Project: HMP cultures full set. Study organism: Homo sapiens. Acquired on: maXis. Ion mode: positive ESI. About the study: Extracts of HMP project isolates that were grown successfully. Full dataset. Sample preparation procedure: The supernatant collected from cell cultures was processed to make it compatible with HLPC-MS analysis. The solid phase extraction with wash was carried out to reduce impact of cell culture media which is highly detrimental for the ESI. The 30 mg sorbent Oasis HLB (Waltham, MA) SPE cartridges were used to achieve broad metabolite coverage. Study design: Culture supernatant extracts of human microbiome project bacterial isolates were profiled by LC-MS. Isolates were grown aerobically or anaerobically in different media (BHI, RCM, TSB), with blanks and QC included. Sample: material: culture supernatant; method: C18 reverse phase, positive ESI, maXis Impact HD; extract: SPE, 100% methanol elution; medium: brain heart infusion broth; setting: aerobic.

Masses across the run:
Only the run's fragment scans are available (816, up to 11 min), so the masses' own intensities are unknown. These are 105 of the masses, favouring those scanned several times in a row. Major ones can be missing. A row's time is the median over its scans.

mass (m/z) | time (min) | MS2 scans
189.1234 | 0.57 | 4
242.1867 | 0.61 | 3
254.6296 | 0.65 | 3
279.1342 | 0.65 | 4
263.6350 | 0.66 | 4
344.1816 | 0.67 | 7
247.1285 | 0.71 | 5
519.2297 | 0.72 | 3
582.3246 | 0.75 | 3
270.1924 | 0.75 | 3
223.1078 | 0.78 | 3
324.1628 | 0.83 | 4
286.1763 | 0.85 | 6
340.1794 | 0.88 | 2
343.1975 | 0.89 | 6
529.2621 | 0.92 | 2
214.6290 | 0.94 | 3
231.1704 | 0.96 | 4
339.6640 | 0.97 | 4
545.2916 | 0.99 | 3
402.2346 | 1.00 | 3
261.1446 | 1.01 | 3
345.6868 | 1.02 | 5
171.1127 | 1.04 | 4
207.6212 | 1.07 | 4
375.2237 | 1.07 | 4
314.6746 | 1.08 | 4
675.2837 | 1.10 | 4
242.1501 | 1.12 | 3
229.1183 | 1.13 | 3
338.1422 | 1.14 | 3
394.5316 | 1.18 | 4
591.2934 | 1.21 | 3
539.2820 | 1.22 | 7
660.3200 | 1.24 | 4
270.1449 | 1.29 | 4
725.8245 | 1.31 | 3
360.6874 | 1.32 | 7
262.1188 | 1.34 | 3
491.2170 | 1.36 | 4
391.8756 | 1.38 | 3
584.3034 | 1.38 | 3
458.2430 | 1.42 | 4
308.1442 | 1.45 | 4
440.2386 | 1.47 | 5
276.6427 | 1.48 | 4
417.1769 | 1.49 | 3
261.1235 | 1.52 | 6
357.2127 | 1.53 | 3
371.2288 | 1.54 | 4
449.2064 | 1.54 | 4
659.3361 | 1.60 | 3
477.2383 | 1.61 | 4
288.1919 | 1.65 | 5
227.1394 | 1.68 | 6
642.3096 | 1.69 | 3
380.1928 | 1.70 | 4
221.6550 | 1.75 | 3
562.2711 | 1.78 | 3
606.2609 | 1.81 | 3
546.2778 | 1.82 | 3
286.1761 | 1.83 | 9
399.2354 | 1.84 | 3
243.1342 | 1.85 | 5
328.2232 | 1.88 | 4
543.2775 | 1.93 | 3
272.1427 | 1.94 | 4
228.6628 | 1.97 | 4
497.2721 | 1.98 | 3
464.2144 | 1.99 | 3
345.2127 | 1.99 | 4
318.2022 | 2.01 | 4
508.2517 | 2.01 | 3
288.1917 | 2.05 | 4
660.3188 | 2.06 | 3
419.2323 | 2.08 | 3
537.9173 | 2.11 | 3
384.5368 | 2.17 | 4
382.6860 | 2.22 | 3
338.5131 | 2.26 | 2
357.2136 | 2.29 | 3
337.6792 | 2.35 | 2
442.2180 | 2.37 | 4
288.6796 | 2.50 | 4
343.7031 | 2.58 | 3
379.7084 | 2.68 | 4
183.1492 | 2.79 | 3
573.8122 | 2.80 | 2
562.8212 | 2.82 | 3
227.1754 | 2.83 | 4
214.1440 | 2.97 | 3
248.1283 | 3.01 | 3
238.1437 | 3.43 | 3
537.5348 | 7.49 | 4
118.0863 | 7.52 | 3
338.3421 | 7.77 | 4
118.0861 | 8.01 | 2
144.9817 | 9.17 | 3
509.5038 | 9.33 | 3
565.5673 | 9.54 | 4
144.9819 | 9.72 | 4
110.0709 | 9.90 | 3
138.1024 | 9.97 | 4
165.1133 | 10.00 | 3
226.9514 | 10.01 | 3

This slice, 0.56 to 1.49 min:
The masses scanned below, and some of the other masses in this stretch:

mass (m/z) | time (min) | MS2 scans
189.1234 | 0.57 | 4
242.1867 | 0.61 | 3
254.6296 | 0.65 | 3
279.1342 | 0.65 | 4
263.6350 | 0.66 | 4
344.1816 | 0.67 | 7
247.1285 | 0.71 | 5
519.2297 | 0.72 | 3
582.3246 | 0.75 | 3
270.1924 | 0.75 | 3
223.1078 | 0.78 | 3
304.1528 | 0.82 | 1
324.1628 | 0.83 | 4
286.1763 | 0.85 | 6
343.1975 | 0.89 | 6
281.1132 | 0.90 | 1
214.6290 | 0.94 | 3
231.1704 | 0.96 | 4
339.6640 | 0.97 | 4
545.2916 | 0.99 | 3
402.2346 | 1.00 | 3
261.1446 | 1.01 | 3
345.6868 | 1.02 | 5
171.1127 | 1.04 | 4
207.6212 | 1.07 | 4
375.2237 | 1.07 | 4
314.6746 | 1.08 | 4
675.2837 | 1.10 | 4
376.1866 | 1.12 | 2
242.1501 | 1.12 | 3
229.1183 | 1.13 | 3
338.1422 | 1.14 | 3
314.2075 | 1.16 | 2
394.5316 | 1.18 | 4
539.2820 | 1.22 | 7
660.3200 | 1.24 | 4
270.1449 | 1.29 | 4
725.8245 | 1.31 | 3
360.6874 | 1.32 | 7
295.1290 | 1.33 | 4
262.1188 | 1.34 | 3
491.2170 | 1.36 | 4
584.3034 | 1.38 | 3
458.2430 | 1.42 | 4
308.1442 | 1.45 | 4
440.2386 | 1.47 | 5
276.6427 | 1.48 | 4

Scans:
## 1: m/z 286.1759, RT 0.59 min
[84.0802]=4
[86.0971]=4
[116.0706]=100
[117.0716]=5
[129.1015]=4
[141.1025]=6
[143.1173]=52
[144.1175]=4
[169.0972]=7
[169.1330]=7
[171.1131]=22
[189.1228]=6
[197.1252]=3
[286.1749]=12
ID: Fragments: 189.1228 C8H17N2O3+, 143.1173 C7H15N2O+, 141.1025 C7H13N2O+, 116.0706 C5H10NO2+. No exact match. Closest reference: Valylproline, CC(C)C(N)C(=O)N1CCCC1C(=O)O ([M+H]+ 215.1390), shifted by +71.0371 (+C3H5NO). Ion C13H24N3O4+, neutral C13H23N3O4. The link is tentative.

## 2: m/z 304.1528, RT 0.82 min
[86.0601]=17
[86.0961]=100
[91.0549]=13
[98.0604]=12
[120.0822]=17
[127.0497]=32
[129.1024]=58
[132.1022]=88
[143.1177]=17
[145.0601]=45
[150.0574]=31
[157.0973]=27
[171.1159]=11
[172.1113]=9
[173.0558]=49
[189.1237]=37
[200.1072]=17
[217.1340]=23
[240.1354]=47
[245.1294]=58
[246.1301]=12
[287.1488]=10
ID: Likely formula C12H21N3O6 ([M+H]+, ion C12H22N3O6+). (p = 0.95). Likely class: Polypeptides.
Possible structures for C12H21N3O6 [M+H]+ (probability): Asp-Gly-Leu, CC(C)CC(NC(=O)CNC(=O)C(N)CC(=O)O)C(=O)O 14%; Asp-Gly-Ile, CCC(C)C(NC(=O)CNC(=O)C(N)CC(=O)O)C(=O)O 8%; not listed 78%

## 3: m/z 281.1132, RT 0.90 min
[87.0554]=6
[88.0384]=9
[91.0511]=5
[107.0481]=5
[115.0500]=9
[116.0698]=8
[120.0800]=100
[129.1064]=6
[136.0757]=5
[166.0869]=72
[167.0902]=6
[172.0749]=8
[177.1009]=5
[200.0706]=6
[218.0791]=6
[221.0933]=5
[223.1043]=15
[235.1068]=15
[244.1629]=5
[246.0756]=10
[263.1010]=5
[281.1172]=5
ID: Formula C13H16N2O5, ion [M+H]+. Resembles Asp-Phe (NC(CC(=O)O)C(O)=NC(Cc1ccccc1)C(=O)O) but not peak for peak; possibly an isomer. Belongs to Organic acids and derivatives > Carboxylic acids and derivatives.

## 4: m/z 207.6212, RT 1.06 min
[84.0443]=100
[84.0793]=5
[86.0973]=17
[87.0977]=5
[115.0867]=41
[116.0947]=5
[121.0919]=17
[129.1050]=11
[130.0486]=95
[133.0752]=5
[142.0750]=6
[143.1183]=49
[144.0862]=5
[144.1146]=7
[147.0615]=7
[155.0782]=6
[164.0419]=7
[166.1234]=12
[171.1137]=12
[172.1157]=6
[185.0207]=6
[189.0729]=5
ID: No annotation.

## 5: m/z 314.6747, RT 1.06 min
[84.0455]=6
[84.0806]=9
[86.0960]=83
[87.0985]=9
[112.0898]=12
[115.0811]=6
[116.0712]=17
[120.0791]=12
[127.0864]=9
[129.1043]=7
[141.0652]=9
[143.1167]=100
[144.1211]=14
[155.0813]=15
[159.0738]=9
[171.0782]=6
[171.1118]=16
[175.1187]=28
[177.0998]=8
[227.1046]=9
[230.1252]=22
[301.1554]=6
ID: Small ions: 86.0960 C5H12N+, 84.0806 C5H10N+.

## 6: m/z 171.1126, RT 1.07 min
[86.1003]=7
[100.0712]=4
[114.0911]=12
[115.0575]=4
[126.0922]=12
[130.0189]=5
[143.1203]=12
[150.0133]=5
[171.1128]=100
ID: Ion formula C8H15N2O2+; adduct and structure open. A better scan would help confirm this.

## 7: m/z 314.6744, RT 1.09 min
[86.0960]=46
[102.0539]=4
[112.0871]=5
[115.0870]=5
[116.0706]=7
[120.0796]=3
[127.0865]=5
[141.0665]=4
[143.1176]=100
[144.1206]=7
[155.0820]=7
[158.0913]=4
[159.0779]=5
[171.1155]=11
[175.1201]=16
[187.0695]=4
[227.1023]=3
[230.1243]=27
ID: Small ions: 86.0960 C5H12N+.

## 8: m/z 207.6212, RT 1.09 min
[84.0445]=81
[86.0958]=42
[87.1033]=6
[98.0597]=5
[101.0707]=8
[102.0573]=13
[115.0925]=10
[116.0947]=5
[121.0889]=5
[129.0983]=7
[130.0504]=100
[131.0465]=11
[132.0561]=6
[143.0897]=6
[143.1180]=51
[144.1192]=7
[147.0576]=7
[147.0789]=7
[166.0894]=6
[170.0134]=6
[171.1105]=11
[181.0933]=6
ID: Unknown.

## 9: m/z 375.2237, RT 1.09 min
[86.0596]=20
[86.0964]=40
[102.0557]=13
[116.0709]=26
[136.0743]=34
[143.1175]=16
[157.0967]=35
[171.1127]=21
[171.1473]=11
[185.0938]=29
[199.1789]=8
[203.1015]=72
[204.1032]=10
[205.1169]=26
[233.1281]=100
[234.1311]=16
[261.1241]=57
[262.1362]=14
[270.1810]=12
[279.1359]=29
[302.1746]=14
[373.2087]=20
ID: Likely formula C16H30N4O6 ([M+H]+, ion C16H31N4O6+). (p = 0.93) Likely class: Polypeptides. A better scan would help confirm this.

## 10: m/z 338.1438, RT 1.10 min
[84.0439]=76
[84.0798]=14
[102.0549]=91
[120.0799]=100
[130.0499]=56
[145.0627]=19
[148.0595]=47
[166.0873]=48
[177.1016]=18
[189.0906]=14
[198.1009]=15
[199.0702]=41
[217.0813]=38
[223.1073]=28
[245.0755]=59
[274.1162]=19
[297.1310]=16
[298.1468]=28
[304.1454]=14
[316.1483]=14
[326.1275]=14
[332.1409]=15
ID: Small ions: 130.0499 C5H8NO3+, 102.0549 C4H8NO2+, 84.0798 C5H10N+, 84.0439 C4H6NO+.

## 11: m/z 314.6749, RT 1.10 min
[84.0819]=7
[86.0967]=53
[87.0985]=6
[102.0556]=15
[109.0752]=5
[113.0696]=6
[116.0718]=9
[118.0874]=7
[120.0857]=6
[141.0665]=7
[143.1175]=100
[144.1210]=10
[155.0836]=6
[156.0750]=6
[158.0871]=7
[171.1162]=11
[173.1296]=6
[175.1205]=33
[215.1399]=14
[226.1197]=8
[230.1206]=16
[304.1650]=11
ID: Small ions: 102.0556 C4H8NO2+, 86.0967 C5H12N+.

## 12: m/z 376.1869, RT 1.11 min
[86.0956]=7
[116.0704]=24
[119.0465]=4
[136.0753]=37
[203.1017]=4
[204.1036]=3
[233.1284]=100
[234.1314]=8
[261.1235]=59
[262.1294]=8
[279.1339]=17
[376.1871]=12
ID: Assigned product ions: 261.1235 C14H17N2O3+, 233.1284 C13H17N2O2+. [M+H]+ of C19H25N3O5; probably Pro-Tyr-Pro, O=C(NC(Cc1ccc(O)cc1)C(=O)N1CCCC1C(=O)O)C1CCCN1 or a near isomer. (p = 0.73)

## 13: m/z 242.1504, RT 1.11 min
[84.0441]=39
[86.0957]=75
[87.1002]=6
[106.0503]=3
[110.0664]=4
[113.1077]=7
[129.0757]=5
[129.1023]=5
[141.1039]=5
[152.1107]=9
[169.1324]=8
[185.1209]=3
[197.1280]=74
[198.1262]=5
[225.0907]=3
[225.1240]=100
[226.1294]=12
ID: Fragment formulas: 225.1240 C11H17N2O3+, 86.0957 C5H12N+. [M+H]+ of C11H19N3O3; a weak lead is CC(C)CC1NC(=O)C(CCC(N)=O)NC1=O or something close to it. (p = 0.60) Likely class: Carboxylic acids and derivatives.

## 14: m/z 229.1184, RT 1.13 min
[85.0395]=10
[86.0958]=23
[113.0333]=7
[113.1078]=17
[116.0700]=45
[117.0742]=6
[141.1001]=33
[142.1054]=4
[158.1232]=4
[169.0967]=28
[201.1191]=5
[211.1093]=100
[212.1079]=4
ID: Ion formula C10H17N2O4+; adduct and structure open. A better scan would help confirm this.

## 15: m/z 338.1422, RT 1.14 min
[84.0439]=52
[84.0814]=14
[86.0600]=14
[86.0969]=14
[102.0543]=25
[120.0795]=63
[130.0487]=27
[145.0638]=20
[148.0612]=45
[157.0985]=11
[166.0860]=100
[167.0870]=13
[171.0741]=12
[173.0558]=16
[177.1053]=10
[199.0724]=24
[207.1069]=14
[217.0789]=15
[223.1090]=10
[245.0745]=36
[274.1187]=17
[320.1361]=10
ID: Small ions: 102.0543 C4H8NO2+, 86.0969 C5H12N+, 86.0600 C4H8NO+, 84.0814 C5H10N+, 84.0439 C4H6NO+.

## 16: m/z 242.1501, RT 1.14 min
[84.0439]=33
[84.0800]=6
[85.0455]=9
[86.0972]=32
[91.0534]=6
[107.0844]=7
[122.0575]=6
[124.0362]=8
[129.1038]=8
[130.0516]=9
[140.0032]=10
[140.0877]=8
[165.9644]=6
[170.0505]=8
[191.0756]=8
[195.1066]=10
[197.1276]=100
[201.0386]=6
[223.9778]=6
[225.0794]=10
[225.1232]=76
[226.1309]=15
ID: Fragments: 225.1232 C11H17N2O3+, 197.1276 C10H17N2O2+, 86.0972 C5H12N+, 84.0439 C4H6NO+. [M+H]+ of C11H19N3O3; a weak lead is CC(C)CC1NC(=O)C(CCC(N)=O)NC1=O or something close to it. (p = 0.64) Likely class: Carboxylic acids and derivatives.

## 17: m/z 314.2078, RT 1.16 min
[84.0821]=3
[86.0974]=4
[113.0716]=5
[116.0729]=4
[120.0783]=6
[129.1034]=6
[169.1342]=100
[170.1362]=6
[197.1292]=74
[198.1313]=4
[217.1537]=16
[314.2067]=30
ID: Fragments: 217.1537 C10H21N2O3+, 197.1292 C10H17N2O2+, 169.1342 C9H17N2O+, 113.0716 C5H9N2O+. [M+H]+ of C15H27N3O4; probably Pro-Val-Val, CC(C)C(NC(=O)C(NC(=O)C1CCCN1)C(C)C)C(=O)O or a near isomer. (p = 0.76) Likely class: Polypeptides.

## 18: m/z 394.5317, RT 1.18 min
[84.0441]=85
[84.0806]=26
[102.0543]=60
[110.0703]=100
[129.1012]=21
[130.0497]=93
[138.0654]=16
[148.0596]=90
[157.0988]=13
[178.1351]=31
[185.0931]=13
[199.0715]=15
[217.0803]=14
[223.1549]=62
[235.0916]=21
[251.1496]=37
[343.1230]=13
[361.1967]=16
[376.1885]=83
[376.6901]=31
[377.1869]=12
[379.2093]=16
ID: Small ions: 130.0497 C5H8NO3+, 102.0543 C4H8NO2+, 84.0806 C5H10N+, 84.0441 C4H6NO+.

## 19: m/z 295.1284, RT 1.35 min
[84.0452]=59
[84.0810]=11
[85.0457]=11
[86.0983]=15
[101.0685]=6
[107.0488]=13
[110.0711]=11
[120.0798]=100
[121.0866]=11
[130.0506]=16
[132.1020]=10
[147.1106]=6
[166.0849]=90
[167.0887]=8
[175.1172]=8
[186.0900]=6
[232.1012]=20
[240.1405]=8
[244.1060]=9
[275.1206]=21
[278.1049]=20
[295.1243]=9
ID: [M+H]+ of C14H18N2O5. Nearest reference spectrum Glutamylphenylalanine, NC(CCC(=O)NC(Cc1ccccc1)C(=O)O)C(=O)O; the fit is partial, so an isomer is as likely. Compound class: Carboxylic acids and derivatives.

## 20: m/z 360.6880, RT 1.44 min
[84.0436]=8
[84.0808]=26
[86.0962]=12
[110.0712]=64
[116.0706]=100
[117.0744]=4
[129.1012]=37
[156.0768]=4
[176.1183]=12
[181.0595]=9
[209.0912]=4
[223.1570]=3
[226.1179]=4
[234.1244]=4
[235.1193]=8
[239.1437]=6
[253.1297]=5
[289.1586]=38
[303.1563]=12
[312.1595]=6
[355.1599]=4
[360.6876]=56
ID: Small ions: 116.0706 C5H10NO2+, 86.0962 C5H12N+, 84.0808 C5H10N+.

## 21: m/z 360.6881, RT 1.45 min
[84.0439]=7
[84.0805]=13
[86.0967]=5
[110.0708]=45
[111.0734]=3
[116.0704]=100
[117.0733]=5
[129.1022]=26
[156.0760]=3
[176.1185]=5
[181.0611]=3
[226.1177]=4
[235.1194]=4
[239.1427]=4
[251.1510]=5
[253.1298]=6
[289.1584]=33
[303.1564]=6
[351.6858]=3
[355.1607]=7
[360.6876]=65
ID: Small ions: 116.0704 C5H10NO2+, 86.0967 C5H12N+, 84.0805 C5H10N+, 84.0439 C4H6NO+.

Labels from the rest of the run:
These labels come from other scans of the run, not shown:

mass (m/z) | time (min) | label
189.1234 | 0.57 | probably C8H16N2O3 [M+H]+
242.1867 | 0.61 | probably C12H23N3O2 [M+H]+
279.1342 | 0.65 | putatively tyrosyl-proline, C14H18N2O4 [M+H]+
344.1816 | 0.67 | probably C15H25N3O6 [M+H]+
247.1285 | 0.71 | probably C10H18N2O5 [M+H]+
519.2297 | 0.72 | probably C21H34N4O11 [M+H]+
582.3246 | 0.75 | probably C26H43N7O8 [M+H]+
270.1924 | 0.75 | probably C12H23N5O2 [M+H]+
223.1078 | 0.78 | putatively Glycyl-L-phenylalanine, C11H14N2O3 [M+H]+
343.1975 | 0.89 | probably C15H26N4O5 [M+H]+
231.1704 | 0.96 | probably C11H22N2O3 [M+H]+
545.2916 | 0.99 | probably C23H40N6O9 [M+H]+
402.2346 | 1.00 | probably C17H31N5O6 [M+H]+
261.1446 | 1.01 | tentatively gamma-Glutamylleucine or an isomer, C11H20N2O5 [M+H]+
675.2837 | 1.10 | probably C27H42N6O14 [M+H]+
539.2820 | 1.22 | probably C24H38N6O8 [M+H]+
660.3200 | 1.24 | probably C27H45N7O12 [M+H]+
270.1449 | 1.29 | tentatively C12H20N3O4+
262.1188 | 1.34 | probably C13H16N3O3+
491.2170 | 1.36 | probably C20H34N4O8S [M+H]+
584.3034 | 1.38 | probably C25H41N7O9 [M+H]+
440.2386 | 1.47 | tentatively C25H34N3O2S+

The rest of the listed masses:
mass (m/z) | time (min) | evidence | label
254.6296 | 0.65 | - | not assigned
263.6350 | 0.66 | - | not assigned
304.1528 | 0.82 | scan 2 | probably C12H21N3O6 [M+H]+
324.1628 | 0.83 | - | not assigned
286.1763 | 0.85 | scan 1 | probably C13H23N3O4 [M+H]+
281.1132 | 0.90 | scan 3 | tentatively Asp-Phe or an isomer, C13H16N2O5 [M+H]+
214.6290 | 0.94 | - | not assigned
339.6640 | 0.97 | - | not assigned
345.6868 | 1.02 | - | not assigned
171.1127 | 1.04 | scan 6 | probably C8H15N2O2+
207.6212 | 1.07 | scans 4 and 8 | not assigned
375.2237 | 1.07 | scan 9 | probably C16H30N4O6 [M+H]+
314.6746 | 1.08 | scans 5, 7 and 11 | not assigned
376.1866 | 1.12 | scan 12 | likely Pro-Tyr-Pro or an isomer, C19H25N3O5 [M+H]+
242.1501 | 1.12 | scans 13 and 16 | tentatively CC(C)CC1NC(=O)C(CCC(N)=O)NC1=O or an isomer, C11H19N3O3 [M+H]+
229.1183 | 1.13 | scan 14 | probably C10H17N2O4+
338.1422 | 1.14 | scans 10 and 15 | not assigned
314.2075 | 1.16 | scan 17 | likely Pro-Val-Val or an isomer, C15H27N3O4 [M+H]+
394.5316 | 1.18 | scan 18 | not assigned
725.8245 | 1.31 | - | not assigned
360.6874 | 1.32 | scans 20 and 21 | not assigned
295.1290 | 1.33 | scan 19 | tentatively Glutamylphenylalanine or an isomer, C14H18N2O5 [M+H]+
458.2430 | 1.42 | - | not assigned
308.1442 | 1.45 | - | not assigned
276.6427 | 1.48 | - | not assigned